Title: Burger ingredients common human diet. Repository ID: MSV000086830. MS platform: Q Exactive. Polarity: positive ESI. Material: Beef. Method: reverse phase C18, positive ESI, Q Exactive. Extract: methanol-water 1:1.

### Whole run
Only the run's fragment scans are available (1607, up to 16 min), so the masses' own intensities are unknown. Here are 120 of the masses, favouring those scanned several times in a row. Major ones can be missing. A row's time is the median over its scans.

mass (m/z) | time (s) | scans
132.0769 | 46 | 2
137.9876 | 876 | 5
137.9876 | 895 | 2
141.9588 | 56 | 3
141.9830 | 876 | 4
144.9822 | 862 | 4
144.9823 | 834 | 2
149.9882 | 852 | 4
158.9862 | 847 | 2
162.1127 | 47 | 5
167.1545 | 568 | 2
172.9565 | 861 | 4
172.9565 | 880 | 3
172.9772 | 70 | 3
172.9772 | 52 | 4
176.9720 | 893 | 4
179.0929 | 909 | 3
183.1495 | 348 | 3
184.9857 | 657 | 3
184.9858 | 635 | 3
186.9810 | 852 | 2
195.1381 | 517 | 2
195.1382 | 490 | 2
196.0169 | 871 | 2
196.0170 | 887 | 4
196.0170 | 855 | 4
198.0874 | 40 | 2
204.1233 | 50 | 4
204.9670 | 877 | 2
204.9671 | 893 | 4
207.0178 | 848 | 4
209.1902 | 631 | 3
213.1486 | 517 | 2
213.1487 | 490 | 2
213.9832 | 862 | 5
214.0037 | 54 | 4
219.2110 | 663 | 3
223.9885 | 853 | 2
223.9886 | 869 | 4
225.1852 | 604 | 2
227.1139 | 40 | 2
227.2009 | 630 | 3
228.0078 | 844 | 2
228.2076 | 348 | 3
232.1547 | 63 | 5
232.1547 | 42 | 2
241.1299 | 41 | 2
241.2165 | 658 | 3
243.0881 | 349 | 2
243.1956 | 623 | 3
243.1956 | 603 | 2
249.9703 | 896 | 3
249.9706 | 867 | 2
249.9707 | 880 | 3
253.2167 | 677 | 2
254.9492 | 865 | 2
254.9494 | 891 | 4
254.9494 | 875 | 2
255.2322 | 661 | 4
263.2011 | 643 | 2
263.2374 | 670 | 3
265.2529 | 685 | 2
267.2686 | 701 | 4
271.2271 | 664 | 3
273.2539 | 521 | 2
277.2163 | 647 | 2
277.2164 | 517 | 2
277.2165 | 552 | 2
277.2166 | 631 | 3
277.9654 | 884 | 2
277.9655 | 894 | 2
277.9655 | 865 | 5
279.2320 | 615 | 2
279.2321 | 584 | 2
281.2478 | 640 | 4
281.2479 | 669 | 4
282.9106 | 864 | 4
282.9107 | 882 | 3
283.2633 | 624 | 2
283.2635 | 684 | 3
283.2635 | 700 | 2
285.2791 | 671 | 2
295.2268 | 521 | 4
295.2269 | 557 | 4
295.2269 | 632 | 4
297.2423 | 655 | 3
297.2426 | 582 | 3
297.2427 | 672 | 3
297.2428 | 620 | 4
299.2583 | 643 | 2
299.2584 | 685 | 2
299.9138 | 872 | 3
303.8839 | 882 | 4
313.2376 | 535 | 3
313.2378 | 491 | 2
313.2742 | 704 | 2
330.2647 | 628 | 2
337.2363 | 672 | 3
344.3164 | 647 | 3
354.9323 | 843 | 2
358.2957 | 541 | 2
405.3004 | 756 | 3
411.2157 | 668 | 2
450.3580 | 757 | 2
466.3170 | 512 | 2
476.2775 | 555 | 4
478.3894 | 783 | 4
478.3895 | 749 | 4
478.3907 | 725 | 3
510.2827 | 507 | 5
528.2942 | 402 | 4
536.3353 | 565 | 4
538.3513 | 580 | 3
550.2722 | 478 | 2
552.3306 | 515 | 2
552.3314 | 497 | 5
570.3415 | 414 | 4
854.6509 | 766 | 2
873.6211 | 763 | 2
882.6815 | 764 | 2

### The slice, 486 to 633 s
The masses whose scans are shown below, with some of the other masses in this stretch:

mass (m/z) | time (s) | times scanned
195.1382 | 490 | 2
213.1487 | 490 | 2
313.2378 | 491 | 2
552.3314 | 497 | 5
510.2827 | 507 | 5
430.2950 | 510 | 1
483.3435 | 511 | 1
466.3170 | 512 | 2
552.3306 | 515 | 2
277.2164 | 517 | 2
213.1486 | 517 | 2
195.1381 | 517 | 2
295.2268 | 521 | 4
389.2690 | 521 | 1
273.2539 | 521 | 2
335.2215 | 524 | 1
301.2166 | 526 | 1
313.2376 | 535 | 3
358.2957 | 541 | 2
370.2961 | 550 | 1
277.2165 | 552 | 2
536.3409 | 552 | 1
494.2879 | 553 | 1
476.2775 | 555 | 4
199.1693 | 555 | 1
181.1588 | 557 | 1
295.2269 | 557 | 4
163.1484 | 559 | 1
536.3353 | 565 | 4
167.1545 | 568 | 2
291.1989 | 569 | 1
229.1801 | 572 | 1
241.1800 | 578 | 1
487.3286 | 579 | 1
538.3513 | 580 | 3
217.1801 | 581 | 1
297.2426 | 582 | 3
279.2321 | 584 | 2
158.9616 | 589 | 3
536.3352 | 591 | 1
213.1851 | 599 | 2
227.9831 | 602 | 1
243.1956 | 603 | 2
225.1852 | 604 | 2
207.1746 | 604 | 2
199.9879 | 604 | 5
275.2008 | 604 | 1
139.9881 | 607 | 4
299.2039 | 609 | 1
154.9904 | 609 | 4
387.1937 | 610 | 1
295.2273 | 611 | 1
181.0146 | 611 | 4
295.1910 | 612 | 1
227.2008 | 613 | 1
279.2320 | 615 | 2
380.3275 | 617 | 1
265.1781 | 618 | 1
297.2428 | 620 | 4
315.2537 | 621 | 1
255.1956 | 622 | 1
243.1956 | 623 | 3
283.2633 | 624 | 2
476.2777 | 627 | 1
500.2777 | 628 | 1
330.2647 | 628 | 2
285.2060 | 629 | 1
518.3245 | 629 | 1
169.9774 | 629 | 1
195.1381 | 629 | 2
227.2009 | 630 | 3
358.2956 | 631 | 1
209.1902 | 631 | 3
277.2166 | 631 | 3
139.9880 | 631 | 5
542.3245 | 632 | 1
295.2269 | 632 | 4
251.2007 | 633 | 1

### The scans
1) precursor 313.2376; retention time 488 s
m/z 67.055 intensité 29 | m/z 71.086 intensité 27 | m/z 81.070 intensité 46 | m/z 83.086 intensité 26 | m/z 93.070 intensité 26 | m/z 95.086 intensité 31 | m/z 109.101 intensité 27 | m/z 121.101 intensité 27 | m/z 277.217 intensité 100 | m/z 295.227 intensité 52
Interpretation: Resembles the [M+H-H2O]+ spectrum of FA 18:2;O3 (m/z 311.2217); the precursor differs by +H2. (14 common, 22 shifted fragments) Ion formula C18H33O4+. Probably two more hydrogens (a reduced form); the site is not known. Treat the relationship as a lead only.
Assigned peaks: 295.227 C18H31O3+; 277.217 C18H29O2+; 121.101 C9H13+; 109.101 C8H13+; 95.086 C7H11+; 93.070 C7H9+; 83.086 C6H11+; 81.070 C6H9+; 71.086 C5H11+; 67.055 C5H7+

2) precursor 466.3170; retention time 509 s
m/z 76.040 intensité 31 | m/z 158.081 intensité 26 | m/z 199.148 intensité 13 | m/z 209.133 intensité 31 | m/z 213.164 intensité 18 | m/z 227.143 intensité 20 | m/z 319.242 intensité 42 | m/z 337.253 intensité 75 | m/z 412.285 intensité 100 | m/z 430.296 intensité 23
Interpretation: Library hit: glycocholic acid; C26H43NO6; [M+H]+; CC(CCC(O)=NCC(=O)O)C1CCC2C3C(O)CC4CC(O)CCC4(C)C3CC(O)C12C. Compound class: Lipids and lipid-like molecules > Steroids and steroid derivatives.
Assigned peaks: 430.296 C26H40NO4+; 412.285 C26H38NO3+; 337.253 C24H33O+; 319.242 C24H31+; 227.143 C16H19O+; 213.164 C16H21+; 209.133 C16H17+; 199.148 C15H19+; 158.081 C7H12NO3+ from *C(C)CCC(O)=NCC(=O)O; 76.040 C2H6NO2+

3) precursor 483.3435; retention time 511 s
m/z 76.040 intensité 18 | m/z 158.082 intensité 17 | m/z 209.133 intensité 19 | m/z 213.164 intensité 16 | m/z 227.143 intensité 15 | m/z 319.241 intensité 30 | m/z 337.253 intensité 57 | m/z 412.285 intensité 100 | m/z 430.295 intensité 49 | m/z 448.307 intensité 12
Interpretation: Appears at about the same time as scan 2, and the two masses fit one molecule, C26H43NO6, as [M+H]+ there and [M+NH4]+ here. C26H43NO6, [M+NH4]+: glycocholic acid or an isomer (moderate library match). CC(CCC(O)=NCC(=O)O)C1CCC2C3C(O)CC4CC(O)CCC4(C)C3CC(O)C12C. Belongs to Steroids and steroid derivatives.
Assigned peaks: 412.285 C26H38NO3+; 337.253 C24H33O+; 227.143 C16H19O+; 213.164 C16H21+; 209.133 C16H17+; 158.082 C7H12NO3+; 76.040 C2H6NO2+

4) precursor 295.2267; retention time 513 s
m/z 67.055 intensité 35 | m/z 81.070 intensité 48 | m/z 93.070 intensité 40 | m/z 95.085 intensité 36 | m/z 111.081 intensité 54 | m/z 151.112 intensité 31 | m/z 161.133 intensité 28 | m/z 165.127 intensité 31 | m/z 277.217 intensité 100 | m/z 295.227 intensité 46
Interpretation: Ion formula C18H31O3+; adduct and structure open.
Assigned peaks: 295.227 precursor; 277.217 C18H29O2+; 165.127 C11H17O+; 161.133 C12H17+; 151.112 C10H15O+; 111.081 C7H11O+; 95.085 C7H11+; 93.070 C7H9+; 81.070 C6H9+; 67.055 C5H7+

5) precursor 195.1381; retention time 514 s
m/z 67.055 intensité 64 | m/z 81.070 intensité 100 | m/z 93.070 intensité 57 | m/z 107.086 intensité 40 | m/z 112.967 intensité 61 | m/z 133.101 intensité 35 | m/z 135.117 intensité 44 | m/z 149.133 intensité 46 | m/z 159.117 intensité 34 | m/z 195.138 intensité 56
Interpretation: Ion formula C12H19O2+; adduct and structure open.
Assigned peaks: 195.138 precursor; 159.117 C12H15+; 149.133 C11H17+; 135.117 C10H15+; 133.101 C10H13+; 107.086 C8H11+; 93.070 C7H9+; 81.070 C6H9+; 67.055 C5H7+

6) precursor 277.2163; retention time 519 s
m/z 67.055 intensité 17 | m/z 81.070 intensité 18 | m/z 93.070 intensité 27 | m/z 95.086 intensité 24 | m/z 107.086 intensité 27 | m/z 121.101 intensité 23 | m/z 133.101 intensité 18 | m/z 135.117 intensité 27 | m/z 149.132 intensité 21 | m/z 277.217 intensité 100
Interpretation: Ion formula C18H29O2+; adduct and structure open.
Assigned peaks: 277.217 precursor; 149.132 C11H17+; 135.117 C10H15+; 133.101 C10H13+; 121.101 C9H13+; 107.086 C8H11+; 95.086 C7H11+; 93.070 C7H9+; 81.070 C6H9+; 67.055 C5H7+

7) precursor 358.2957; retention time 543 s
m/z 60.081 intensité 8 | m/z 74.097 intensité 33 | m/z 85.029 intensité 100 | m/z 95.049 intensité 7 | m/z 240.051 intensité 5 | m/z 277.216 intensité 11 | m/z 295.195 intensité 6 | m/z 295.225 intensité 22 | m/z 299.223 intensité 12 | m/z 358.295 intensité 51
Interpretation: Fragments are those of a acylcarnitine. Mass fits CAR 13:0, C20H39NO4, as [M+H]+.
Assigned peaks: 358.295 precursor; 299.223 C17H31O4+; 277.216 C18H29O2+; 95.049 C6H7O+; 85.029 C4H5O2+; 74.097 C4H12N+; 60.081 C3H10N+

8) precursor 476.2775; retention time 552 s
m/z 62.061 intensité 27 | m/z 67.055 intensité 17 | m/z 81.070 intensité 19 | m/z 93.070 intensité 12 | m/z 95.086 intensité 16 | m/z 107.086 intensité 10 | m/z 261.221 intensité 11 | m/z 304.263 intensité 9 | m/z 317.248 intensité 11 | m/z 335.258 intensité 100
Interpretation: Lipid: LPE 18:3 (C23H42NO7P, [M+H]+). Double-bond position and branching are not determined.
Assigned peaks: 335.258 C21H35O3+; 317.248 C21H33O2+; 304.263 C20H34NO+; 261.221 C18H29O+; 107.086 C8H11+; 95.086 C7H11+; 93.070 C7H9+; 81.070 C6H9+; 67.055 C5H7+; 62.061 C2H8NO+

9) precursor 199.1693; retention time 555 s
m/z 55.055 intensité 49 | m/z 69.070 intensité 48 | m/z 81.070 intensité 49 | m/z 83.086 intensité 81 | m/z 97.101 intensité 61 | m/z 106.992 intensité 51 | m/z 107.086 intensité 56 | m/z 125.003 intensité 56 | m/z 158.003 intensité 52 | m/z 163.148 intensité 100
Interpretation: Ion formula C12H23O2+; adduct and structure open.
Structure candidates, most likely first: 5-Dodecanolide, CCCCCCCC1CCCC(=O)O1 as [M+H]+ (9%); 3-hydroxylauric acid, CCCCCCCCCC(O)CC(=O)O as [M+H-H2O]+ (6%); 12-Hydroxy lauric acid, O=C(O)CCCCCCCCCCCO as [M+H-H2O]+ (4%); other (81%)
Assigned peaks: 163.148 C12H19+; 107.086 C8H11+; 97.101 C7H13+; 83.086 C6H11+; 81.070 C6H9+; 69.070 C5H9+; 55.055 C4H7+

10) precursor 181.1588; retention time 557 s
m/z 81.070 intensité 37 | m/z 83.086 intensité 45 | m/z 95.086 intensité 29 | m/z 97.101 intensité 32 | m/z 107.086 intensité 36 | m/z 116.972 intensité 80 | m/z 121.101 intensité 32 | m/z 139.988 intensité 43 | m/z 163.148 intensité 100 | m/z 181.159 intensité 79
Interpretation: Ion formula C12H21O+; adduct and structure open.
Assigned peaks: 181.159 precursor; 163.148 C12H19+; 121.101 C9H13+; 107.086 C8H11+; 97.101 C7H13+; 95.086 C7H11+; 83.086 C6H11+; 81.070 C6H9+

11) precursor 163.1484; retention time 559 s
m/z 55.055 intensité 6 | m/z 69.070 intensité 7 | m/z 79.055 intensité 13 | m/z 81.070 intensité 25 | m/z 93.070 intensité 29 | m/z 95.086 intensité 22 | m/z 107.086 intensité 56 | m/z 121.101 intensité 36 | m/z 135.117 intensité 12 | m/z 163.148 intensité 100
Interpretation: Ion formula C12H19+; adduct and structure open.
Assigned peaks: 163.148 precursor; 135.117 C10H15+; 121.101 C9H13+; 107.086 C8H11+; 95.086 C7H11+; 93.070 C7H9+; 81.070 C6H9+; 79.055 C6H7+; 69.070 C5H9+; 55.055 C4H7+

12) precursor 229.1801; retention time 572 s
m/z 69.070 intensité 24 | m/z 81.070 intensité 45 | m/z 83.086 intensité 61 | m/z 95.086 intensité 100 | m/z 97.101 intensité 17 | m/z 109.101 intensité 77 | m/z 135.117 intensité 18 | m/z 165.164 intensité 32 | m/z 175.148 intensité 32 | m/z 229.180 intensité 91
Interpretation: Ion formula C13H25O3+; adduct and structure open. Class: Fatty Acyls.
Assigned peaks: 229.180 precursor; 175.148 C13H19+; 165.164 C12H21+; 135.117 C10H15+; 109.101 C8H13+; 97.101 C7H13+; 95.086 C7H11+; 83.086 C6H11+; 81.070 C6H9+; 69.070 C5H9+

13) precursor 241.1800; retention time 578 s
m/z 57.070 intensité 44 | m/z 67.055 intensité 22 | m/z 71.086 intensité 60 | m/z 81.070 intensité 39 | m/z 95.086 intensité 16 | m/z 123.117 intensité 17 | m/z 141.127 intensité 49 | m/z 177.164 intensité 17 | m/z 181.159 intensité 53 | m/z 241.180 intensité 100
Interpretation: Ion formula C14H25O3+; adduct and structure open.
Assigned peaks: 241.180 precursor; 181.159 C12H21O+; 177.164 C13H21+; 141.127 C9H17O+; 123.117 C9H15+; 95.086 C7H11+; 81.070 C6H9+; 71.086 C5H11+; 67.055 C5H7+; 57.070 C4H9+

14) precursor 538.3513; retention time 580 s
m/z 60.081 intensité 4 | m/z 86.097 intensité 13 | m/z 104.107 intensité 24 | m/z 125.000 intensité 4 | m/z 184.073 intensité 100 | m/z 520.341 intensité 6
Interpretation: [M+H]+ of LPC 18:1;O, C26H52NO8P.
Assigned peaks: 520.341 C26H51NO7P+; 184.073 C5H15NO4P+; 125.000 C2H6O4P+; 104.107 C5H14NO+; 86.097 C5H12N+; 60.081 C3H10N+

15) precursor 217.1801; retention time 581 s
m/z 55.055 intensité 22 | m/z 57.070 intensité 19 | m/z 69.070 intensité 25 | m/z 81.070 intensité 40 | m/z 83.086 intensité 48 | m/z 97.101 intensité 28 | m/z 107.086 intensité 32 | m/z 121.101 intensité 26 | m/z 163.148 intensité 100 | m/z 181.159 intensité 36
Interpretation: Ion C12H25O3+, likely [M+H]+ of C12H24O3; structure open. Class: Fatty Acyls.
Assigned peaks: 181.159 C12H21O+; 163.148 C12H19+; 121.101 C9H13+; 107.086 C8H11+; 97.101 C7H13+; 83.086 C6H11+; 81.070 C6H9+; 69.070 C5H9+; 57.070 C4H9+; 55.055 C4H7+

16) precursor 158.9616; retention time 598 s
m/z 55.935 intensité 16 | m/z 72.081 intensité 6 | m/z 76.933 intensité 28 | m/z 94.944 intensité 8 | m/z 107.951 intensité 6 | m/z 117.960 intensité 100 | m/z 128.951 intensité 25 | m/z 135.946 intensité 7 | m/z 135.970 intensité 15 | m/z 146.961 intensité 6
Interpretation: Likely salt cluster ion.

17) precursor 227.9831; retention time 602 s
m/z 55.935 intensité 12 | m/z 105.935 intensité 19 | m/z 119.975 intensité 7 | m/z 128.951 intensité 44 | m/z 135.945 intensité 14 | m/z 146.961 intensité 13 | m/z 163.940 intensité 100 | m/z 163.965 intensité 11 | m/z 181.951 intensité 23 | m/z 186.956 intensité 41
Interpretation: Likely inorganic or metal-containing ion.

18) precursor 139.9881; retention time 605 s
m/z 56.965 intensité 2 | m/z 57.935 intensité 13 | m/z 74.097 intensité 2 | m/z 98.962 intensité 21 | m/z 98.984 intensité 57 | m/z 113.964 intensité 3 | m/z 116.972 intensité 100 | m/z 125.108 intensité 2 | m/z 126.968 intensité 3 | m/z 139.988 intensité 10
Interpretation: Likely inorganic or metal-containing ion.

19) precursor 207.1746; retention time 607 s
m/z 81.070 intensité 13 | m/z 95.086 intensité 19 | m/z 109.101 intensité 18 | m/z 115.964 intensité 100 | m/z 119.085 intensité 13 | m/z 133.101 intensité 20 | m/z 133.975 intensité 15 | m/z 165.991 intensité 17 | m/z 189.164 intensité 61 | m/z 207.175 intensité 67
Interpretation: Ion C14H23O+, likely [M+H]+ of C14H22O; structure open.
Assigned peaks: 207.175 precursor; 189.164 C14H21+; 133.101 C10H13+; 119.085 C9H11+; 109.101 C8H13+; 95.086 C7H11+; 81.070 C6H9+

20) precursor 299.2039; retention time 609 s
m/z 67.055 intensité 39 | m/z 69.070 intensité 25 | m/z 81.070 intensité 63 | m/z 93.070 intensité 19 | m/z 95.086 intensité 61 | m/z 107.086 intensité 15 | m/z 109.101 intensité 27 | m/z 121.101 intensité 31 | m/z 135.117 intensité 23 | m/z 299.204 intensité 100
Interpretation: Small ions: 135.117 C10H15+, 121.101 C9H13+, 109.101 C8H13+, 107.086 C8H11+, 95.086 C7H11+, 93.070 C7H9+, 81.070 C6H9+, 69.070 C5H9+, 67.055 C5H7+. Formula candidates: C17H31O2S+ 0.22.

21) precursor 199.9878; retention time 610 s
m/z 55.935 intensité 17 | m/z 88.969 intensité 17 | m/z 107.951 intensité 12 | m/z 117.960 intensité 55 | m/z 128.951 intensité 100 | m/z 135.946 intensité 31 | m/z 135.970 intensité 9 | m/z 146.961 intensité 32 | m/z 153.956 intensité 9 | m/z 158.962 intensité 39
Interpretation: Likely inorganic or metal-containing ion.

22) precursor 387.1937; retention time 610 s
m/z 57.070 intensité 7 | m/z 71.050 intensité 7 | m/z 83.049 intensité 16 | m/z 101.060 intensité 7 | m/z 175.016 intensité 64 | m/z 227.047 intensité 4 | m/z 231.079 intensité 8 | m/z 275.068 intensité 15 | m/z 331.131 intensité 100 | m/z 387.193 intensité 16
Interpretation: Tentative composition C21H27N2O5+.

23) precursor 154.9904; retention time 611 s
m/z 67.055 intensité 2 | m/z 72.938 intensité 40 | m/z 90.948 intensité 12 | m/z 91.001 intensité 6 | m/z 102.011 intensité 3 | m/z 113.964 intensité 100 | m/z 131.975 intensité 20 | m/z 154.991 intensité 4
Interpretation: Likely inorganic or metal-containing ion.

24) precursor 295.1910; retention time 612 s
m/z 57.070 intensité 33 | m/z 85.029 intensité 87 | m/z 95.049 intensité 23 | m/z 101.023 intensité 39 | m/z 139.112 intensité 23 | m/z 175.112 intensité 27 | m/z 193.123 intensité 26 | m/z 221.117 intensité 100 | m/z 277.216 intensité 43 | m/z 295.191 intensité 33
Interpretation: Ion C17H27O4+, likely [M+H]+ of C17H26O4; structure open.
Assigned peaks: 295.191 precursor; 221.117 C13H17O3+; 193.123 C12H17O2+; 175.112 C12H15O+; 139.112 C9H15O+; 101.023 C4H5O3+; 95.049 C6H7O+; 85.029 C4H5O2+; 57.070 C4H9+

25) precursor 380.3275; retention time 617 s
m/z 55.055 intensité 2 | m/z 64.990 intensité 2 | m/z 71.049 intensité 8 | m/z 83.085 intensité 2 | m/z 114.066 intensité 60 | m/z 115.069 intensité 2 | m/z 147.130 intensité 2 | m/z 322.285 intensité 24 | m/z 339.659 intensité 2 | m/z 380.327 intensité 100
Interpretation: Ion C22H42N3O2+, likely [M+H]+ of C22H41N3O2; structure open.
Assigned peaks: 380.327 precursor; 322.285 C19H36N3O+; 114.066 C4H8N3O+; 71.049 C4H7O+

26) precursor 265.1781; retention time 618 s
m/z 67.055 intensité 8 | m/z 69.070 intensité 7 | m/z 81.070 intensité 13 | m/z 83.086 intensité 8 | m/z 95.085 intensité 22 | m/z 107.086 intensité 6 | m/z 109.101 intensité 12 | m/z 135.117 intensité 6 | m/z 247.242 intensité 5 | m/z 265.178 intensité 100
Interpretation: Tentative composition C14H26NaO3+.
Assigned peaks: 265.178 precursor; 135.117 C10H15+; 109.101 C8H13+; 107.086 C8H11+; 95.085 C7H11+; 83.086 C6H11+; 81.070 C6H9+; 69.070 C5H9+; 67.055 C5H7+

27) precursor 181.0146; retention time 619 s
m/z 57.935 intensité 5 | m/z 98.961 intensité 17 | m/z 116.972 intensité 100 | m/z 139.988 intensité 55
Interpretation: Likely inorganic or metal-containing ion.

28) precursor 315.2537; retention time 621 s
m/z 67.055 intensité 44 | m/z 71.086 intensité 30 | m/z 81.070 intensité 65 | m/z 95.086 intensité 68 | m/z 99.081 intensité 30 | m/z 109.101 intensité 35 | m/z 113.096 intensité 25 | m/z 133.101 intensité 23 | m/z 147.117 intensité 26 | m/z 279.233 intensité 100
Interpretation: Ion C18H35O4+, likely [M+H]+ of C18H34O4; structure open. Class: Fatty Acyls.
Assigned peaks: 279.233 C18H31O2+; 147.117 C11H15+; 133.101 C10H13+; 113.096 C7H13O+; 109.101 C8H13+; 99.081 C6H11O+; 95.086 C7H11+; 81.070 C6H9+; 71.086 C5H11+; 67.055 C5H7+

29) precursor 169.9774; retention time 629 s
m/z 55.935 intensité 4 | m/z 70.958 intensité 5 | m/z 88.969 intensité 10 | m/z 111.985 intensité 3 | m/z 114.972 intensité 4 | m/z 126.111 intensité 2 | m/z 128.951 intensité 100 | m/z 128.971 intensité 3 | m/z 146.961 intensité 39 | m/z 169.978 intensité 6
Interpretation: Likely inorganic or metal-containing ion.

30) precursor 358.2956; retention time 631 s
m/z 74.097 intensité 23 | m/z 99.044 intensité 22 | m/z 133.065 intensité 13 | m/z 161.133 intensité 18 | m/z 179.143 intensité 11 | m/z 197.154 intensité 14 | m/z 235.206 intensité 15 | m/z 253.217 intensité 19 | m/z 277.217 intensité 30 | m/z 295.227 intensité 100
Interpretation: Tentative composition C20H40NO4+.
Assigned peaks: 295.227 C18H31O3+; 277.217 C18H29O2+; 253.217 C16H29O2+; 197.154 C12H21O2+; 179.143 C12H19O+; 161.133 C12H17+; 133.065 C9H9O+; 99.044 C5H7O2+

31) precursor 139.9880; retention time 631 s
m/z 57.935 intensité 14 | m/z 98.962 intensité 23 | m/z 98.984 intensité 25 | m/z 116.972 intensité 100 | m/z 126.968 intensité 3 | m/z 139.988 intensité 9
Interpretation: Likely inorganic or metal-containing ion.

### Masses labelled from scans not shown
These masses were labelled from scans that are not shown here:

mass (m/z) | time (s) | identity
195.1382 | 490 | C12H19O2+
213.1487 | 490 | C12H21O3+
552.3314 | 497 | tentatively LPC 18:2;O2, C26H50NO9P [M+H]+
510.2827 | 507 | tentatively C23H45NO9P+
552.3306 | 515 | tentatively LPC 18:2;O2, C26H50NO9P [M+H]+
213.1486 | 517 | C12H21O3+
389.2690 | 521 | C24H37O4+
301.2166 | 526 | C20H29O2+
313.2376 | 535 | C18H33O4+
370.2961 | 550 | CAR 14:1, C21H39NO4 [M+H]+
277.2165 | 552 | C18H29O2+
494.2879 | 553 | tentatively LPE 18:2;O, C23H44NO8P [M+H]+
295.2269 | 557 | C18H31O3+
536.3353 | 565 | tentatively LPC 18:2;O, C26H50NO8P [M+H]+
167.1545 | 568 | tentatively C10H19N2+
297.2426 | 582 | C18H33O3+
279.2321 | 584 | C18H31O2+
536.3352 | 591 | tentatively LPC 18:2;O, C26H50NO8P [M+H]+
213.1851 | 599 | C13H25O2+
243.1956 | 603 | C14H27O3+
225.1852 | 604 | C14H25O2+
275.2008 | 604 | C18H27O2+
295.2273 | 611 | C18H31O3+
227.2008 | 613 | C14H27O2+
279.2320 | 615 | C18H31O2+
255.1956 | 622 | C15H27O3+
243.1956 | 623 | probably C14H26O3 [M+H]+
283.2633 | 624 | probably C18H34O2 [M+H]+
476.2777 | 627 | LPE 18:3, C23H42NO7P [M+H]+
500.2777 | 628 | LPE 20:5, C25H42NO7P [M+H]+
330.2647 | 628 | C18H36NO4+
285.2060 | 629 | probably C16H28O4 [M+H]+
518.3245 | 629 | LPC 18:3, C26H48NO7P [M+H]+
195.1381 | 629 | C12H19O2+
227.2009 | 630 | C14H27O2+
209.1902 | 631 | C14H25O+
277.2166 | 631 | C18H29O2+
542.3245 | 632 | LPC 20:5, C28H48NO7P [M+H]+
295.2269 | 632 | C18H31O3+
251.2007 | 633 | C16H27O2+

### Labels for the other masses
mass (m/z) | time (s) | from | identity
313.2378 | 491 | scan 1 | C18H33O4+
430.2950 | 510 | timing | probably [M+H-2H2O]+ of the molecule that gives 466.3170 (putatively glycocholic acid)
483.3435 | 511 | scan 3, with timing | probably [M+NH4]+ of the molecule that gives 466.3170 (putatively glycocholic acid)
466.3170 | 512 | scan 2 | putatively glycocholic acid, C26H43NO6 [M+H]+
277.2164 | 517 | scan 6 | C18H29O2+
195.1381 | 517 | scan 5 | C12H19O2+
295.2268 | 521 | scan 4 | C18H31O3+
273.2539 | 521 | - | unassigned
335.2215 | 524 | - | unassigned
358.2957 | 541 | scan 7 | CAR 13:0, C20H39NO4 [M+H]+
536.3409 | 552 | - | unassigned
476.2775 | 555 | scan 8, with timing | LPE 18:3, C23H42NO7P [M+H]+, though it may just be [M+H-H2O]+ of the molecule that gives 494.2879 (tentatively LPE 18:2;O)
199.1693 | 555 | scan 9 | C12H23O2+
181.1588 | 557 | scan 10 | C12H21O+
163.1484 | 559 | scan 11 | C12H19+
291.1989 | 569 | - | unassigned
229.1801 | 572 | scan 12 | C13H25O3+
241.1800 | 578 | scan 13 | C14H25O3+
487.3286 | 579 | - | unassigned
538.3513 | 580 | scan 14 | LPC 18:1;O, C26H52NO8P [M+H]+
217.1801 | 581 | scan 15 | probably C12H24O3 [M+H]+
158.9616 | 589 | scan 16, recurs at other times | probably a salt cluster ion (perhaps background, or a peak's tail)
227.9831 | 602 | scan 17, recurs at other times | probably an inorganic or metal-containing ion (perhaps background, or a peak's tail)
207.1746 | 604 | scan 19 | probably C14H22O [M+H]+
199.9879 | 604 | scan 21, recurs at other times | probably an inorganic or metal-containing ion (perhaps background, or a peak's tail)
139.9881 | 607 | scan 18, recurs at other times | probably an inorganic or metal-containing ion (perhaps background, or a peak's tail)
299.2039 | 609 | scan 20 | unassigned
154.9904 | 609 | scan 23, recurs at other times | probably an inorganic or metal-containing ion (perhaps background, or a peak's tail)
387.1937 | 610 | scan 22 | tentatively C21H27N2O5+
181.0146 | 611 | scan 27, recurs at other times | probably an inorganic or metal-containing ion (perhaps background, or a peak's tail)
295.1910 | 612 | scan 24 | probably C17H26O4 [M+H]+
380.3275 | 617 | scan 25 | probably C22H41N3O2 [M+H]+
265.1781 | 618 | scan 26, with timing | probably [M+Na]+ of the molecule that gives 243.1956 (C14H26O3)
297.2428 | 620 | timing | probably [M+H-H2O]+ of the molecule that gives 315.2537 (C18H34O4)
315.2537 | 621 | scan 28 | probably C18H34O4 [M+H]+
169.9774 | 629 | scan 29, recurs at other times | probably an inorganic or metal-containing ion (perhaps background, or a peak's tail)
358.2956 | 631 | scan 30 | tentatively C20H40NO4+
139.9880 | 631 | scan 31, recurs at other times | probably an inorganic or metal-containing ion (perhaps background, or a peak's tail)

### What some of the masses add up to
- At 512 s, 3 masses probably come from one molecule, putatively glycocholic acid (C26H43NO6): 466.3170 [M+H]+, 483.3435 [M+NH4]+ and 430.2950 [M+H-2H2O]+.
- At 621 s, 2 masses probably come from one molecule, C18H34O4: 315.2537 [M+H]+ and 297.2428 [M+H-H2O]+.
- At 623 s, 2 masses probably come from one molecule, C14H26O3: 243.1956 [M+H]+ and 265.1781 [M+Na]+.